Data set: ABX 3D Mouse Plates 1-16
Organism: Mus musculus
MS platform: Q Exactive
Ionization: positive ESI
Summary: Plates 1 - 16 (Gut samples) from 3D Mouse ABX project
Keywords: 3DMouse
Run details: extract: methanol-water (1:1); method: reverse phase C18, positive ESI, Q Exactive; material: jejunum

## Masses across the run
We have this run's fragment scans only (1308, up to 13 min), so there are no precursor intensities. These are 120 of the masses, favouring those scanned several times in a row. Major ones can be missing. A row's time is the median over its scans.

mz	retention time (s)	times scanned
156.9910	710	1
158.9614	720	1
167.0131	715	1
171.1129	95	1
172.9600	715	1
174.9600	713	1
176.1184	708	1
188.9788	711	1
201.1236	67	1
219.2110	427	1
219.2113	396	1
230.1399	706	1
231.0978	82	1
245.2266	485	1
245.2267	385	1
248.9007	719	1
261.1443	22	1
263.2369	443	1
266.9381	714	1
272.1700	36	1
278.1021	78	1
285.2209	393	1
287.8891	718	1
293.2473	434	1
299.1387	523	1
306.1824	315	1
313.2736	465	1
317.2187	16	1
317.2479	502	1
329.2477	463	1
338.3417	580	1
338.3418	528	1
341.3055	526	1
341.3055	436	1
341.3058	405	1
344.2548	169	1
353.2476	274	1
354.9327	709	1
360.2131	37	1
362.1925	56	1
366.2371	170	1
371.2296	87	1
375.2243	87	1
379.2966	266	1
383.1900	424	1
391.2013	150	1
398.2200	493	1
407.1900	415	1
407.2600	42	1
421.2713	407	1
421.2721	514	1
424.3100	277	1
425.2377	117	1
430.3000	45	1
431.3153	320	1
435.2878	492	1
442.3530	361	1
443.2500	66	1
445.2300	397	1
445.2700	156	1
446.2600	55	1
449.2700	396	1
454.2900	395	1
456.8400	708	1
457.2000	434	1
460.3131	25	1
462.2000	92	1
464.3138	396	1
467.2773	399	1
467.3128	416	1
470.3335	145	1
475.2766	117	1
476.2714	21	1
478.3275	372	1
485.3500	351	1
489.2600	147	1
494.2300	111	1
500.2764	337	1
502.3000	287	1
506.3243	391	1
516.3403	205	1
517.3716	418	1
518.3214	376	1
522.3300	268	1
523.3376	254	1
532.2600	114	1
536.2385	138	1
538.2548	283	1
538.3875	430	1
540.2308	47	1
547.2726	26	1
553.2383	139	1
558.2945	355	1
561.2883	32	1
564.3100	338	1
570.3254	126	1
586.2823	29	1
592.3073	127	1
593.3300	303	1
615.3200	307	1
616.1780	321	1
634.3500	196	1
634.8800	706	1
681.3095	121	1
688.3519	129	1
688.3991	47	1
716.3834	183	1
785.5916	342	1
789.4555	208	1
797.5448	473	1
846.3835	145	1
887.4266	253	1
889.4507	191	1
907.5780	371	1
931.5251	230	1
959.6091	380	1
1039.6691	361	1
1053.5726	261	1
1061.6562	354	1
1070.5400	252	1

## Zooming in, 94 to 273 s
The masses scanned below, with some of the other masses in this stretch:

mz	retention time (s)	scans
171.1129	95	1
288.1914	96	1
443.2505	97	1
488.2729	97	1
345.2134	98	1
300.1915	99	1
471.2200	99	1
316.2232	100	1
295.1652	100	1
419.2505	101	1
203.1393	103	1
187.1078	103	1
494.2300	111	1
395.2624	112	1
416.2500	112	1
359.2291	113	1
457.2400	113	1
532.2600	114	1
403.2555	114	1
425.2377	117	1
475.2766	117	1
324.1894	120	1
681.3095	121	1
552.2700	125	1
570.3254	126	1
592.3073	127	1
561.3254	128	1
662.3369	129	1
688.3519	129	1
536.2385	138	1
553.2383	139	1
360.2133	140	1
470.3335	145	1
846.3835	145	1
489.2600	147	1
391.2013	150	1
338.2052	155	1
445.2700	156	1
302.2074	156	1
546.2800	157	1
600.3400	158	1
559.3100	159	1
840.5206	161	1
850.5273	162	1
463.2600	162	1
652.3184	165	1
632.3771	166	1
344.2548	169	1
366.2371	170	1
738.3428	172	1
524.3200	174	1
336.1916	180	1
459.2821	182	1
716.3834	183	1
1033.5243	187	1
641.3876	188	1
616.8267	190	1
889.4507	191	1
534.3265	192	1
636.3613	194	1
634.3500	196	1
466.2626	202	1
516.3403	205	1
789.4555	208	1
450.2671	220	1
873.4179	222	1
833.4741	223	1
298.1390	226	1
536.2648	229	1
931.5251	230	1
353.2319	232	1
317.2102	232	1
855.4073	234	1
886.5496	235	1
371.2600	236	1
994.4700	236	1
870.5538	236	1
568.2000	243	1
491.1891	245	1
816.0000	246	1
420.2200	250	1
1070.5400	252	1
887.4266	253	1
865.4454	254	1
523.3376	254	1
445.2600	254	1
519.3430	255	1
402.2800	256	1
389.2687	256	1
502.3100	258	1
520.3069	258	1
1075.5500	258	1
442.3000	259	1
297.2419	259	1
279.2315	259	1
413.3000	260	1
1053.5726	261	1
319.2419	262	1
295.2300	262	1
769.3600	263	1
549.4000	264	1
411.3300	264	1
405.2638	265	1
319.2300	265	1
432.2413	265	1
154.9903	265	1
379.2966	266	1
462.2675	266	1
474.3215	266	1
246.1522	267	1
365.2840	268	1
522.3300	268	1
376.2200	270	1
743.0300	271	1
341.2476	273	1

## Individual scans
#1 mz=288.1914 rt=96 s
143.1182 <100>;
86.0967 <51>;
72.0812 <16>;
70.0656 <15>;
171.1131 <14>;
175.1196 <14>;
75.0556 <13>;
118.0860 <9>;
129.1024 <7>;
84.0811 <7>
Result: Assigned ions: 143.1182 C7H15N2O+, 86.0967 C5H12N+, 72.0812 C4H10N+. Ion C13H26N3O4+, likely [M+H]+ of C13H25N3O4; structure open. (p = 0.96)

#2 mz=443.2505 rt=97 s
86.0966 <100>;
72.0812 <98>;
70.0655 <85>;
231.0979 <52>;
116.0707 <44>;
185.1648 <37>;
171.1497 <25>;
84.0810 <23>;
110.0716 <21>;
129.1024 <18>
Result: Fragment formulas: 231.0979 C9H15N2O5+, 86.0966 C5H12N+, 72.0812 C4H10N+, 70.0655 C4H8N+. Ion C20H35N4O7+, likely [M+H]+ of C20H34N4O7; structure open. (p = 0.99)

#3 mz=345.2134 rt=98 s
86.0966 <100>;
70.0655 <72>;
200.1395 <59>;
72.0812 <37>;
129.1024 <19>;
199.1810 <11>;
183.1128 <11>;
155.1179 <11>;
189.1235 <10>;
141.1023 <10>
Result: Assigned ions: 200.1395 C9H18N3O2+, 86.0966 C5H12N+, 72.0812 C4H10N+, 70.0655 C4H8N+. Ion C15H29N4O5+, likely [M+H]+ of C15H28N4O5; structure open. (p = 0.96).
Candidates for C15H28N4O5 [M+H]+, with the chance of each: Asn-Val-Ile, CCC(C)C(NC(=O)C(NC(=O)C(N)CC(N)=O)C(C)C)C(=O)O (16%) | Asn-Val-Leu, CC(C)CC(NC(=O)C(NC(=O)C(N)CC(N)=O)C(C)C)C(=O)O (6%) | something else (78%)

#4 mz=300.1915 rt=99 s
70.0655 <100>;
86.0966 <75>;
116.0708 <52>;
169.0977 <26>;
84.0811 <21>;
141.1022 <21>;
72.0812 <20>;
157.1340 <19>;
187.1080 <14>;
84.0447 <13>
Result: Assigned ions: 169.0977 C8H13N2O2+, 116.0708 C5H10NO2+, 86.0966 C5H12N+, 70.0655 C4H8N+. Ion C14H26N3O4+, likely [M+H]+ of C14H25N3O4; structure open. (p = 0.99). Class: Carboxylic acids and derivatives.
Candidates for C14H25N3O4 [M+H]+, with the chance of each: Ala-Ile-Pro, CCC(C)C(NC(=O)C(C)N)C(=O)N1CCCC1C(=O)O (18%) | Ile-Ala-Pro, CCC(C)C(N)C(=O)NC(C)C(=O)N1CCCC1C(=O)O (7%) | Leu-Ala-Pro, CC(C)CC(N)C(=O)NC(C)C(=O)N1CCCC1C(=O)O (6%) | something else (69%)

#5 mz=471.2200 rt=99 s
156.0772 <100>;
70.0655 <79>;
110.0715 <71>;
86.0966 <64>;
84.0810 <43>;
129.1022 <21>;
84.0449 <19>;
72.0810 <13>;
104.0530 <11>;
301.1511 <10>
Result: Assigned product ions: 156.0772 C6H10N3O2+, 110.0715 C5H8N3+, 86.0966 C5H12N+, 84.0810 C5H10N+, 84.0449 C4H6NO+, 70.0655 C4H8N+. Ion C19H31N6O8+, likely [M+H]+ of C19H30N6O8; structure open. (p = 0.92). Class: Polypeptides.
Candidates for C19H30N6O8 [M+H]+, with the chance of each: CC(C)CC(NC(=O)C(CC(=O)O)NC(=O)C(N)CO)C(=O)NC(Cc1cnc[nH]1)C(=O)O (in silico) (5%) | CCC(C)C(NC(=O)C(CC(=O)O)NC(=O)C(N)CO)C(=O)NC(Cc1cnc[nH]1)C(=O)O (in silico) (5%) | something else (90%)

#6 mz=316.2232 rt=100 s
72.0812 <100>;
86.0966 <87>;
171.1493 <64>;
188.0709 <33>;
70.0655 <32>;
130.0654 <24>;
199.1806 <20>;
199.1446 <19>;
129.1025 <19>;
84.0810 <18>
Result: Assigned ions: 171.1493 C9H19N2O+, 86.0966 C5H12N+, 72.0812 C4H10N+. Ion C15H30N3O4+, likely [M+H]+ of C15H29N3O4; structure open. (p = 0.98).
Candidates for C15H29N3O4 [M+H]+, with the chance of each: CC(C)C(N)C(=O)NC(C(=O)NC(C(=O)O)C(C)C)C(C)C (25%) | something else (75%)

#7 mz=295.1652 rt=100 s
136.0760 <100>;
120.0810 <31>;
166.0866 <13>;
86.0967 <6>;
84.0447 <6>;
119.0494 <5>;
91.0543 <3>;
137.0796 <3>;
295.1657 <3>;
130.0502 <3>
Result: Fragment formulas: 166.0866 C9H12NO2+, 136.0760 C8H10NO+, 120.0810 C8H10N+, 86.0967 C5H12N+. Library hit: H-Tyr-Leu-OH; C15H22N2O4; [M+H]+; NC(Cc1ccc(O)cc1)C(=O)NC(CC(C)C)C(=O)O. No standard was run, so an isomer is possible.

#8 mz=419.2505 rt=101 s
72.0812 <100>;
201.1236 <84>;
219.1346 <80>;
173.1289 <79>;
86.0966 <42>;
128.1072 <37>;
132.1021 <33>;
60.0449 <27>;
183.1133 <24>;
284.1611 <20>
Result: Fragments: 219.1346 C9H19N2O4+, 201.1236 C9H17N2O3+, 173.1289 C8H17N2O2+, 72.0812 C4H10N+. Ion C18H35N4O7+, likely [M+H]+ of C18H34N4O7; structure open. (p = 0.98). Class: Polypeptides.
Candidates for C18H34N4O7 [M+H]+, with the chance of each: CC(C)CC(NC(=O)C(CO)NC(=O)C(NC(=O)C(N)C(C)C)C(C)O)C(=O)O (in silico) (8%) | CCC(C)C(NC(=O)C(CO)NC(=O)C(NC(=O)C(N)C(C)C)C(C)O)C(=O)O (in silico) (5%) | something else (87%)

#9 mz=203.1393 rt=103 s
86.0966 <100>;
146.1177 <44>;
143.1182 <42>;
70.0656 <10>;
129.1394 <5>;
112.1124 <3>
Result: Assigned ions: 146.1177 C7H16NO2+, 143.1182 C7H15N2O+, 129.1394 C7H17N2+, 86.0966 C5H12N+, 70.0656 C4H8N+. Composition C9H19N2O3+; not identified further. (p = 1.00)

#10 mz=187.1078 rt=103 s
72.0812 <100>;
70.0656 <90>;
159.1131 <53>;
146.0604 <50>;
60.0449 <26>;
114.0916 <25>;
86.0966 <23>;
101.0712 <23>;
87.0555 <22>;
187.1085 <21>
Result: Assigned ions: 72.0812 C4H10N+, 70.0656 C4H8N+. Composition C8H15N2O3+; not identified further. (p = 0.98).
Candidates for C8H14N2O3 [M+H]+, with the chance of each: 3-(hydroxymethyl)-6-propan-2-ylpiperazine-2,5-dione, CC(C)C1NC(=O)C(CO)NC1=O (26%) | something else (74%)

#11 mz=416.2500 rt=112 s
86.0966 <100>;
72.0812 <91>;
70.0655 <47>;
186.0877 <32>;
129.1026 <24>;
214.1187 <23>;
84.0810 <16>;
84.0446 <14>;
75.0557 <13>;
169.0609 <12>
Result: Fragments: 214.1187 C9H16N3O3+, 186.0877 C7H12N3O3+, 86.0966 C5H12N+, 84.0810 C5H10N+, 72.0812 C4H10N+, 70.0655 C4H8N+. Ion C18H34N5O6+, likely [M+H]+ of C18H33N5O6; structure open. (p = 0.98)

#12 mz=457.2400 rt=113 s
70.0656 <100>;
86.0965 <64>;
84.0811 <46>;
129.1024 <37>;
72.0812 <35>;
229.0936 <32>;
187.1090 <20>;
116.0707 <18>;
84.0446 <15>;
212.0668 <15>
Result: Assigned ions: 229.0936 C8H13N4O4+, 116.0707 C5H10NO2+, 86.0965 C5H12N+, 84.0811 C5H10N+, 72.0812 C4H10N+, 70.0656 C4H8N+. Ion C19H33N6O7+, likely [M+H]+ of C19H32N6O7; structure open. (p = 0.93). Class: Polypeptides.
Candidates for C19H32N6O7 [M+H]+, with the chance of each: CC(C)CC(NC(=O)C(CC(N)=O)NC(=O)C(N)CC(N)=O)C(=O)N1CCCC1C(=O)O (in silico) (11%) | CCC(C)C(NC(=O)C(CC(N)=O)NC(=O)C(N)CC(N)=O)C(=O)N1CCCC1C(=O)O (in silico) (5%) | something else (84%)

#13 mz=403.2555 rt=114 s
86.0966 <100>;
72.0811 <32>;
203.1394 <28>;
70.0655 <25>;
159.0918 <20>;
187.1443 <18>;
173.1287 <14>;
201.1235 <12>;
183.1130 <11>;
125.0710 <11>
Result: Fragments: 86.0966 C5H12N+, 72.0811 C4H10N+. Ion C18H35N4O6+, likely [M+H]+ of C18H34N4O6; structure open. (p = 0.88)

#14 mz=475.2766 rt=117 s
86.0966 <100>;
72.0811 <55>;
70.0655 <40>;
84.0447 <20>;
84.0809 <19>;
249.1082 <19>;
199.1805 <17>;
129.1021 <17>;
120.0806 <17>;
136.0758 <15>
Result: Assigned product ions: 249.1082 C9H17N2O6+, 86.0966 C5H12N+, 84.0809 C5H10N+, 84.0447 C4H6NO+, 72.0811 C4H10N+, 70.0655 C4H8N+. Ion C21H39N4O8+, likely [M+H]+ of C21H38N4O8; structure open. (p = 0.95).
Candidates for C21H38N4O8 [M+H]+, with the chance of each: CCC(C)C(N)C(=O)NC(CC(C)C)C(=O)NC(C(=O)NC(CCC(=O)O)C(=O)O)C(C)O (14%) | CCC(C)C(N)C(=O)NC(C(=O)NC(C(=O)NC(CCC(=O)O)C(=O)O)C(C)O)C(C)CC (in silico) (8%) | CCC(C)C(NC(=O)C(N)CC(C)C)C(=O)NC(C(=O)NC(CCC(=O)O)C(=O)O)C(C)O (in silico) (3%) | something else (75%)

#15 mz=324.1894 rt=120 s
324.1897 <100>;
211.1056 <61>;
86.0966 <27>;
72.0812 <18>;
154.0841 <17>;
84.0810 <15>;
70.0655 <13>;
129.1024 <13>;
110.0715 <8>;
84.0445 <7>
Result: Assigned ions: 211.1056 C8H16N2NaO3+, 154.0841 C6H13NNaO2+, 86.0966 C5H12N+, 72.0812 C4H10N+. Ion C14H27N3NaO4+, likely [M+Na]+ of C14H27N3O4; structure open. (p = 0.94)

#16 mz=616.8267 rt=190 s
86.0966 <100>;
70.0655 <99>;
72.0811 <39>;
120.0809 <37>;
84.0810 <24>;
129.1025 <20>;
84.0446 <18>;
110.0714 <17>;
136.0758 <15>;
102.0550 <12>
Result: Small ions: 120.0809 C8H10N+, 86.0966 C5H12N+, 84.0810 C5H10N+, 72.0811 C4H10N+, 70.0655 C4H8N+. Commonly read as 120.0809 (phenylalanine immonium), 86.0966 (leucine or isoleucine immonium), 84.0810 (lysine or pipecolate immonium), though other structures fit. Formula: undetermined. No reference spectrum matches.

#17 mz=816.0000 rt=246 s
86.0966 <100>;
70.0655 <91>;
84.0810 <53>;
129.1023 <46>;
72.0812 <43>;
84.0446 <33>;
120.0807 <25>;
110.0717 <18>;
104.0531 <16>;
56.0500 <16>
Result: Small ions: 86.0966 C5H12N+, 84.0810 C5H10N+, 84.0446 C4H6NO+, 72.0812 C4H10N+, 70.0655 C4H8N+. Commonly read as 86.0966 (leucine or isoleucine immonium), 84.0810 (lysine or pipecolate immonium), 84.0446 (glutamate or glutamine fragment), though other structures fit. Formula: undetermined. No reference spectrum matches.

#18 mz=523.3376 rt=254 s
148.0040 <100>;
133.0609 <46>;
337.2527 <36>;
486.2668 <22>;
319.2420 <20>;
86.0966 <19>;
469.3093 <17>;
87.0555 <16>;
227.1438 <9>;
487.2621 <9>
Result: [M+H]+ of C28H46N2O7; probably Asn-CA, CC(CCC(=O)NC(CC(N)=O)C(=O)O)C1CCC2C3C(O)CC4CC(O)CCC4(C)C3CC(O)C12C or a near isomer. (p = 0.86). Class: Steroids and steroid derivatives.
Candidates for C28H46N2O7 [M+H]+, with the chance of each: Asn-CA, CC(CCC(=O)NC(CC(N)=O)C(=O)O)C1CCC2C3C(O)CC4CC(O)CCC4(C)C3CC(O)C12C (24%) | something else (76%)

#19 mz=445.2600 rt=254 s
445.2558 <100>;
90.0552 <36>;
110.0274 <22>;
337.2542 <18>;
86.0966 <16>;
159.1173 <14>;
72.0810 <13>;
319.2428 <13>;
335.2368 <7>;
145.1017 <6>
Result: Small ions: 159.1173 C12H15+, 145.1017 C11H13+, 90.0552 C3H8NO2+, 86.0966 C5H12N+, 72.0810 C4H10N+. Commonly read as 86.0966 (leucine or isoleucine immonium), though other structures fit. Formula: undetermined. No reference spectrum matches.

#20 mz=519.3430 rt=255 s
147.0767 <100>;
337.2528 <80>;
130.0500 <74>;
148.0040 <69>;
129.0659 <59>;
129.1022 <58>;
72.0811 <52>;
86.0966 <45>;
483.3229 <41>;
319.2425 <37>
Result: Mass differences fit 2 H2O to 483.3229. Peaks explained: 337.2528 C24H33O+, 147.0767 C5H11N2O3+. [M+H-H2O]+ of C29H48N2O7; a weak lead is Gln-CA, CC(CCC(=O)NC(CCC(N)=O)C(=O)O)C1CCC2C3C(O)CC4CC(O)CCC4(C)C3CC(O)C12C or something close to it. (p = 0.65) Class: Steroids and steroid derivatives.

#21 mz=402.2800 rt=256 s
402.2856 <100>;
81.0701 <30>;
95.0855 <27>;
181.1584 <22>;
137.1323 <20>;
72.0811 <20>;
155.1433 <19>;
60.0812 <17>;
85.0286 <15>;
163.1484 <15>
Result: Small ions: 155.1433 C10H19O+, 137.1323 C10H17+, 95.0855 C7H11+, 81.0701 C6H9+, 72.0811 C4H10N+. Candidate ion formulas, none certain: C28H36NO+, score 0.41. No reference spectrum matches.

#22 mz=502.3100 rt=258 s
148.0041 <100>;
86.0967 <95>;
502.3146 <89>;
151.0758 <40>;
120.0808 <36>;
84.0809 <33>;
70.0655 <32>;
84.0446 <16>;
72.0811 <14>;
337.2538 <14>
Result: Small ions: 151.0758 C9H11O2+, 120.0808 C8H10N+, 86.0967 C5H12N+, 84.0809 C5H10N+, 70.0655 C4H8N+. Commonly read as 120.0808 (phenylalanine immonium), 86.0967 (leucine or isoleucine immonium), 84.0809 (lysine or pipecolate immonium), though other structures fit. Formula: undetermined. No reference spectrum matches.

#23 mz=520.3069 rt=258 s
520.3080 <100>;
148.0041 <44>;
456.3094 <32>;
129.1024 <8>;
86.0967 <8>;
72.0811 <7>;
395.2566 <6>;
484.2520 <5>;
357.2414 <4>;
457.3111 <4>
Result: Fragments: 456.3094 C26H43NNaO4+, 357.2414 C21H34NaO3+, 86.0967 C5H12N+, 72.0811 C4H10N+. Ion C27H47NNaO5S+, likely [M+Na]+ of C27H47NO5S; structure open. (p = 0.79).
Candidates for C27H47NO5S [M+Na]+, with the chance of each: CC1CCC2(C)C(C1)CC(O)C1C2CCC2(C)C(C(C)CCC(=O)NCCS(=O)(=O)O)CCC12 (8%) | CC(CCC(=O)NCCS(=O)(=O)O)C1CCC2C1(C)CCC1C3(C)CCCCC3CC(O)C12C (7%) | COC1CCC2(C)C(CCC3C2CCC2(C)C(C(C)CCC(=O)NCCS(=O)(=O)O)CCC32)C1 (in silico) (7%) | CC(CCCC(=O)NCCS(=O)(=O)O)C1CCC2C3CCC4CC(O)CCC4(C)C3CCC12C (in silico) (4%) | CC(CC(C)C1CCC2C3CCC4CC(O)CCC4(C)C3CCC12C)C(=O)NCCS(=O)(=O)O (4%) | something else (70%)

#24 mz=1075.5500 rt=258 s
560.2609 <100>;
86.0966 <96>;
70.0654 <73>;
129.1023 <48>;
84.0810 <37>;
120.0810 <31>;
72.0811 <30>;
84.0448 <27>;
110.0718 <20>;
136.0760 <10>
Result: Small ions: 120.0810 C8H10N+, 86.0966 C5H12N+, 84.0810 C5H10N+, 72.0811 C4H10N+, 70.0654 C4H8N+. Commonly read as 120.0810 (phenylalanine immonium), 86.0966 (leucine or isoleucine immonium), 84.0810 (lysine or pipecolate immonium), though other structures fit. Formula: undetermined. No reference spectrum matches.

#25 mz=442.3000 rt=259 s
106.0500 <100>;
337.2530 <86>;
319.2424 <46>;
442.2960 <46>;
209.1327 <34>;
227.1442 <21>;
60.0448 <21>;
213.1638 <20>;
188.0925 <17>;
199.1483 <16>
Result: Small ions: 106.0500 C3H8NO3+, 60.0448 C2H6NO+. Formula: undetermined. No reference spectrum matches.

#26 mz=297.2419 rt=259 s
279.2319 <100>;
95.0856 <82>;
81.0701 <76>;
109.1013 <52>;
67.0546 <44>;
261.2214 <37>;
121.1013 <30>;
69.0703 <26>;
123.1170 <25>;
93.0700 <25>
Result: Mass differences fit H2O to 279.2319, 2 H2O to 261.2214. Fragments: 279.2319 C18H31O2+, 95.0856 C7H11+. A weak lead: FA 18:1;O2, C18H34O4, [M+H-H2O]+. (p = 0.55)

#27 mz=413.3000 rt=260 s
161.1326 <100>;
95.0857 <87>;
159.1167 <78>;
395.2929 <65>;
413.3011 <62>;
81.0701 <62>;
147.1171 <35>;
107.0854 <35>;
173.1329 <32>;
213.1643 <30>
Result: Best ion formula, uncertain: C22H41N2O5+. This ion alone may not settle the call. (p = 0.70)

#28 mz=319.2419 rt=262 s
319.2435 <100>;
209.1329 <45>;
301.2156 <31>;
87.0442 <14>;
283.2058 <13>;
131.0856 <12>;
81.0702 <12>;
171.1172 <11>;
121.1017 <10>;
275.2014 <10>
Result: Best ion formula, uncertain: C24H31+. A better scan would help confirm this. (p = 0.74)

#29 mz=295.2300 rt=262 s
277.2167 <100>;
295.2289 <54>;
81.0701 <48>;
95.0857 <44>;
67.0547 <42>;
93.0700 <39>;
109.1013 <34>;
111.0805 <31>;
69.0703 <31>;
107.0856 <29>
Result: Small ions: 95.0857 C7H11+, 93.0700 C7H9+, 81.0701 C6H9+, 69.0703 C5H9+, 67.0547 C5H7+. Formula: undetermined. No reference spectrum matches.

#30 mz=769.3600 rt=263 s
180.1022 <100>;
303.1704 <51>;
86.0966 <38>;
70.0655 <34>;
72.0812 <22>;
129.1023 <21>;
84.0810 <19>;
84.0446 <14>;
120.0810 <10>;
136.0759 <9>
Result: Small ions: 86.0966 C5H12N+, 84.0810 C5H10N+, 84.0446 C4H6NO+, 72.0812 C4H10N+, 70.0655 C4H8N+. Commonly read as 86.0966 (leucine or isoleucine immonium), 84.0810 (lysine or pipecolate immonium), 70.0655 (proline immonium), though other structures fit. Formula: undetermined. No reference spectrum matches.

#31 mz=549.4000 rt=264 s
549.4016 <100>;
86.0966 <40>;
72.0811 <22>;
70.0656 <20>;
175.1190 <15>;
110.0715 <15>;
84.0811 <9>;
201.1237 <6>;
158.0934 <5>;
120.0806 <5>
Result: Fragment formulas: 175.1190 C6H15N4O2+, 110.0715 C5H8N3+, 86.0966 C5H12N+, 84.0811 C5H10N+, 72.0811 C4H10N+, 70.0656 C4H8N+. Best ion formula, uncertain: C30H53N4O5+. (p = 0.72).
Candidates for C30H52N4O5 [M+H]+, with the chance of each: Arg-HDCA, CC(CCC(=O)NC(CCCNC(=N)N)C(=O)O)C1CCC2C3CC(O)C4CC(O)CCC4(C)C3CCC12C (in silico) (7%) | Arg-DCA, CC(CCC(=O)NC(CCCNC(=N)N)C(=O)O)C1CCC2C3CCC4CC(O)CCC4(C)C3CC(O)C12C (6%) | something else (87%)

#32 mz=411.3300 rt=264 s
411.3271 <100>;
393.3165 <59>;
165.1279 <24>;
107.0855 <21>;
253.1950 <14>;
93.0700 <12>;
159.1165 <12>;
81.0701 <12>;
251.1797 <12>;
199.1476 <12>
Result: Small ions: 165.1279 C11H17O+, 159.1165 C12H15+, 107.0855 C8H11+, 93.0700 C7H9+, 81.0701 C6H9+. Formula: undetermined. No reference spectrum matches.

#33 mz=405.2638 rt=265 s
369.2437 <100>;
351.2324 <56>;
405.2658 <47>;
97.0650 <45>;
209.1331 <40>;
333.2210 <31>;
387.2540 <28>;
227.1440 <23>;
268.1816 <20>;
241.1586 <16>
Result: Mass differences fit H2O to 387.2540, 2 H2O to 369.2437, 3 H2O to 351.2324. [M+H]+ of C24H36O5; a weak lead is 7alpha,12alpha-dihydroxy-3-oxochol-4-en-24-oate, CC(CCC(=O)O)C1CCC2C3C(O)CC4=CC(=O)CCC4(C)C3CC(O)C12C or something close to it. (p = 0.51). Class: Steroids and steroid derivatives.
Candidates for C24H36O5 [M+H]+, with the chance of each: 7alpha,12alpha-dihydroxy-3-oxochol-4-en-24-oate, CC(CCC(=O)O)C1CCC2C3C(O)CC4=CC(=O)CCC4(C)C3CC(O)C12C (36%) | 3alpha,12alpha-Dihydroxy-6-oxo-5beta-chol-7-en-24-oic Acid, CC(CCC(=O)O)C1CCC2C3=CC(=O)C4CC(O)CCC4(C)C3CC(O)C21C (12%) | something else (52%)

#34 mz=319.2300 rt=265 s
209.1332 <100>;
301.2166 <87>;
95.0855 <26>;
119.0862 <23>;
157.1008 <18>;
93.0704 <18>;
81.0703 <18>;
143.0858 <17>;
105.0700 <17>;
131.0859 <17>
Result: Small ions: 119.0862 C9H11+, 105.0700 C8H9+, 95.0855 C7H11+, 93.0704 C7H9+, 81.0703 C6H9+. Formula: undetermined. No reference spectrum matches.

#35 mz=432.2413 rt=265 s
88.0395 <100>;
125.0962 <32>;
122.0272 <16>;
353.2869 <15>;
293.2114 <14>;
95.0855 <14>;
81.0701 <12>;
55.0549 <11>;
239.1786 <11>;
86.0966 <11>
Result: Best ion formula, uncertain: C21H38NO6S+. A better scan would help confirm this. (p = 0.72)

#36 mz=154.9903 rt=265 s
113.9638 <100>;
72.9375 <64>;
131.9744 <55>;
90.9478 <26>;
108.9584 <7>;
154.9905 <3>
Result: Reads as inorganic or metal-containing ion. (p = 0.80)

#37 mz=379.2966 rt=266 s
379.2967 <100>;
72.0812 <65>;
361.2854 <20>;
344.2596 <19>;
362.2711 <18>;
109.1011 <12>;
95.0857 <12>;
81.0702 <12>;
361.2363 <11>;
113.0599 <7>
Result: Mass differences fit NH3 to 362.2711, H2O to 361.2854, H2O + NH3 to 344.2596. Ion C22H39N2O3+, likely [M+H]+ of C22H38N2O3; structure open. (p = 0.80)

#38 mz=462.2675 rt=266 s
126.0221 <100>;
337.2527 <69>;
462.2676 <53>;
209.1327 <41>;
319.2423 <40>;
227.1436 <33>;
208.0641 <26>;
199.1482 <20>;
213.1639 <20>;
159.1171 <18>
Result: Best ion formula, uncertain: C26H40NO4S+. (p = 0.64)

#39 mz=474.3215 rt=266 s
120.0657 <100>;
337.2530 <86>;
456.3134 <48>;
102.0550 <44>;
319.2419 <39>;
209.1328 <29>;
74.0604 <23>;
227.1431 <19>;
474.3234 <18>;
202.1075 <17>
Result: Assigned ions: 337.2530 C24H33O+, 120.0657 C4H10NO3+. Tentatively Thr-CA, CC(O)C(NC(=O)CCC(C)C1CCC2C3C(O)CC4CC(O)CCC4(C)C3CC(O)C12C)C(=O)O (C28H47NO7, [M+H-2H2O]+). (p = 0.56). Class: Steroids and steroid derivatives.
Candidates for C28H47NO7 [M+H-2H2O]+, with the chance of each: Thr-CA, CC(O)C(NC(=O)CCC(C)C1CCC2C3C(O)CC4CC(O)CCC4(C)C3CC(O)C12C)C(=O)O (56%) | CC(CCC(=O)NC(CCO)C(=O)O)C1CCC2C3C(O)CC4CC(O)CCC4(C)C3CC(O)C12C (in silico) (4%) | something else (40%)

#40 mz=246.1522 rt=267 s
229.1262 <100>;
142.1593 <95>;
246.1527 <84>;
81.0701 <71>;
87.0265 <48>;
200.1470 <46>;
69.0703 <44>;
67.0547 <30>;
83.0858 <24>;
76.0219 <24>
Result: Mass differences fit NH3 to 229.1262, CH2O2 to 200.1470. Assigned product ions: 229.1262 C12H21O2S+, 200.1470 C11H22NS+, 142.1593 C9H20N+, 87.0265 C4H7S+, 81.0701 C6H9+, 69.0703 C5H9+. Tentatively 2-octyl-1,3-thiazolidine-4-carboxylic acid, CCCCCCCCC1NC(C(=O)O)CS1 (C12H23NO2S, [M+H]+). (p = 0.70). Class: Carboxylic acids and derivatives.
Candidates for C12H23NO2S [M+H]+, with the chance of each: 2-octyl-1,3-thiazolidine-4-carboxylic acid, CCCCCCCCC1NC(C(=O)O)CS1 (70%) | something else (30%)

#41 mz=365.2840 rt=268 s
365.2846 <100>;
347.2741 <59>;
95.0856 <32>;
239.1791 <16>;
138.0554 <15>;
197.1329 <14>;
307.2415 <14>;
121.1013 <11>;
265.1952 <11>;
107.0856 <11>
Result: Mass differences fit H2O to 347.2741. Best ion formula, uncertain: C26H37O+. A better scan would help confirm this. (p = 0.86).
Candidates for C26H36O [M+H]+, with the chance of each: Cc1ccc(CC2CCC3C2CCC2C3CC=C3CC(O)CCC32C)cc1 (11%) | C=CC(=CC=CC)C1=CCC2C3CC=C4CC(O)CCC4(C)C3CCC12C (5%) | C=CC=CC(=CC)C1=CCC2C3CC=C4CC(O)CCC4(C)C3CCC12C (5%) | something else (79%)

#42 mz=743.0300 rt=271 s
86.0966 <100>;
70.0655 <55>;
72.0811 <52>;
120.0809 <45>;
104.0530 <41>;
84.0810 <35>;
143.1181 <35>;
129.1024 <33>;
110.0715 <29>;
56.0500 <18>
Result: Small ions: 120.0809 C8H10N+, 86.0966 C5H12N+, 84.0810 C5H10N+, 72.0811 C4H10N+, 70.0655 C4H8N+. Commonly read as 120.0809 (phenylalanine immonium), 86.0966 (leucine or isoleucine immonium), 84.0810 (lysine or pipecolate immonium), though other structures fit. Formula: undetermined. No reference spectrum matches.

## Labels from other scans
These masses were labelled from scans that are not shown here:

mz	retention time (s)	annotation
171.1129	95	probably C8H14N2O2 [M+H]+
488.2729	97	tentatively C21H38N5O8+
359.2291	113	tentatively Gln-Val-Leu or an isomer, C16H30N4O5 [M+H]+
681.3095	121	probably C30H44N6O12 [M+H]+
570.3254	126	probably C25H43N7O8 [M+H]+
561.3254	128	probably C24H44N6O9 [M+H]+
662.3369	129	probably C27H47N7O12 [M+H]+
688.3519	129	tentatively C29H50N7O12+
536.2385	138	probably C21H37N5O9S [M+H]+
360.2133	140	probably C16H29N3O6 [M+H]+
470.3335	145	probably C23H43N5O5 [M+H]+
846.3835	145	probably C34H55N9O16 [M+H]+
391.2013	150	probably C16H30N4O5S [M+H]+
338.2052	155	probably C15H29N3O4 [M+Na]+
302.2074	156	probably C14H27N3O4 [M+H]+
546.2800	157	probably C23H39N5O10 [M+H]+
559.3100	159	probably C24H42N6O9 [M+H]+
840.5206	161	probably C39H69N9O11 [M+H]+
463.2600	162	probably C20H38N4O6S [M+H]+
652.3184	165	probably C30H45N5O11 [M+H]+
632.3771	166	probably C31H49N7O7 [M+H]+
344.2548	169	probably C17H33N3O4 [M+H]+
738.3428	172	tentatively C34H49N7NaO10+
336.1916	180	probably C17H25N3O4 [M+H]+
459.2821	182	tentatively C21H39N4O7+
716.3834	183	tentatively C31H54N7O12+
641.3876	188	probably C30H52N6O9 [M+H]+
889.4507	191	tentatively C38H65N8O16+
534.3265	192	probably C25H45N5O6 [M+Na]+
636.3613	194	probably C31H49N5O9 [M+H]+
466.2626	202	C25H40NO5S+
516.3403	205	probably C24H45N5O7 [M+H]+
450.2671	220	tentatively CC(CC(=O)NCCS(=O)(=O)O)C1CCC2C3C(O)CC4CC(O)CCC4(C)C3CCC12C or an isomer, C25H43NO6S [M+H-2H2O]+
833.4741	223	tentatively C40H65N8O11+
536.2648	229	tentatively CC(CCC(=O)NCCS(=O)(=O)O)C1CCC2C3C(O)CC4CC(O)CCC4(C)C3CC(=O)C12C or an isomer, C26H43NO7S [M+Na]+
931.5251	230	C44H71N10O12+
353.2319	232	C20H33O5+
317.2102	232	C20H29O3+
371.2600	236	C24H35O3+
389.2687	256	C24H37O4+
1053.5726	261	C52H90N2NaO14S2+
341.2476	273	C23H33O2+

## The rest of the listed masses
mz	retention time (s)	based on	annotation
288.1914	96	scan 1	probably C13H25N3O4 [M+H]+
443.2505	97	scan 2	probably C20H34N4O7 [M+H]+
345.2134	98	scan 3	probably C15H28N4O5 [M+H]+
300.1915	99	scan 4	probably C14H25N3O4 [M+H]+
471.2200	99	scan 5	probably C19H30N6O8 [M+H]+
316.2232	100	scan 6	probably C15H29N3O4 [M+H]+
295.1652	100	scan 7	putatively H-Tyr-Leu-OH or an isomer, C15H22N2O4 [M+H]+
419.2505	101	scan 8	probably C18H34N4O7 [M+H]+
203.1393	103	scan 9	C9H19N2O3+
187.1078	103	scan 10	C8H15N2O3+
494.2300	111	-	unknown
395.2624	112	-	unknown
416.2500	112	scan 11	probably C18H33N5O6 [M+H]+
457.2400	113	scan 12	probably C19H32N6O7 [M+H]+
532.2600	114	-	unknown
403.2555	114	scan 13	probably C18H34N4O6 [M+H]+
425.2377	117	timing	probably [M+Na]+ of the molecule that gives 403.2555 (C18H34N4O6)
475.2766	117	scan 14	probably C21H38N4O8 [M+H]+
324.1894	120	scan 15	probably C14H27N3O4 [M+Na]+
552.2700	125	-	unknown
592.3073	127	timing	probably [M+Na]+ of the molecule that gives 570.3254 (C25H43N7O8)
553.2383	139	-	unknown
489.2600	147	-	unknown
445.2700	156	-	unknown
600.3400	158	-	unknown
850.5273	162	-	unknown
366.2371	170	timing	probably [M+Na]+ of the molecule that gives 344.2548 (C17H33N3O4)
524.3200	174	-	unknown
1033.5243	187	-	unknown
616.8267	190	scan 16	unknown
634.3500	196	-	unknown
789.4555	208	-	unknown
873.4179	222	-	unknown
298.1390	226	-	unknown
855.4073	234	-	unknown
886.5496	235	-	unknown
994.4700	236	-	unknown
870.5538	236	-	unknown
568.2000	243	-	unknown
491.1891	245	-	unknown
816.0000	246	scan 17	unknown
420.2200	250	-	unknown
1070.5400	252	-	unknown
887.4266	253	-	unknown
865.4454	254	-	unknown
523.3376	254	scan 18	likely Asn-CA or an isomer, C28H46N2O7 [M+H]+
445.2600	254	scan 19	unknown
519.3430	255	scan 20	tentatively Gln-CA or an isomer, C29H48N2O7 [M+H-H2O]+
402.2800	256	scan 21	unknown
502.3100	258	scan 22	unknown
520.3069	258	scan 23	probably C27H47NO5S [M+Na]+
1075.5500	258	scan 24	unknown
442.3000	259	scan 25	unknown
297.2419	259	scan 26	tentatively FA 18:1;O2, C18H34O4 [M+H-H2O]+
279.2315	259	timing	probably [M+H-2H2O]+ of the molecule that gives 297.2419 (tentatively FA 18:1;O2)
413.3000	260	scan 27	tentatively C22H41N2O5+
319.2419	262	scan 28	tentatively C24H31+
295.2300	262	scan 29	unknown
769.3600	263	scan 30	unknown
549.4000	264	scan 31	tentatively C30H53N4O5+
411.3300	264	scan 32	unknown
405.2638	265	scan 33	tentatively 7alpha,12alpha-dihydroxy-3-oxochol-4-en-24-oate or an isomer, C24H36O5 [M+H]+
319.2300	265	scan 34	unknown
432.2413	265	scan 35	tentatively C21H38NO6S+
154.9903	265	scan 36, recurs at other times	probably an inorganic or metal-containing ion (perhaps background, or a peak's tail)
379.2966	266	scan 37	probably C22H38N2O3 [M+H]+
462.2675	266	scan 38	tentatively C26H40NO4S+
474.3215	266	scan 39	tentatively Thr-CA, C28H47NO7 [M+H-2H2O]+
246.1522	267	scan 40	tentatively 2-octyl-1,3-thiazolidine-4-carboxylic acid, C12H23NO2S [M+H]+
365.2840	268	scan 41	tentatively C26H37O+
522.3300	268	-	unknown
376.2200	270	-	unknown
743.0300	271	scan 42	unknown

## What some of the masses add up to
- At 114 s, 2 masses probably come from one molecule, C18H34N4O6: 403.2555 [M+H]+ and 425.2377 [M+Na]+.
- At 126 s, 2 masses probably come from one molecule, C25H43N7O8: 570.3254 [M+H]+ and 592.3073 [M+Na]+.
- At 169 s, 2 masses probably come from one molecule, C17H33N3O4: 344.2548 [M+H]+ and 366.2371 [M+Na]+.
- At 259 s, 2 masses probably come from one molecule, tentatively FA 18:1;O2 (C18H34O4): 297.2419 [M+H-H2O]+ and 279.2315 [M+H-2H2O]+.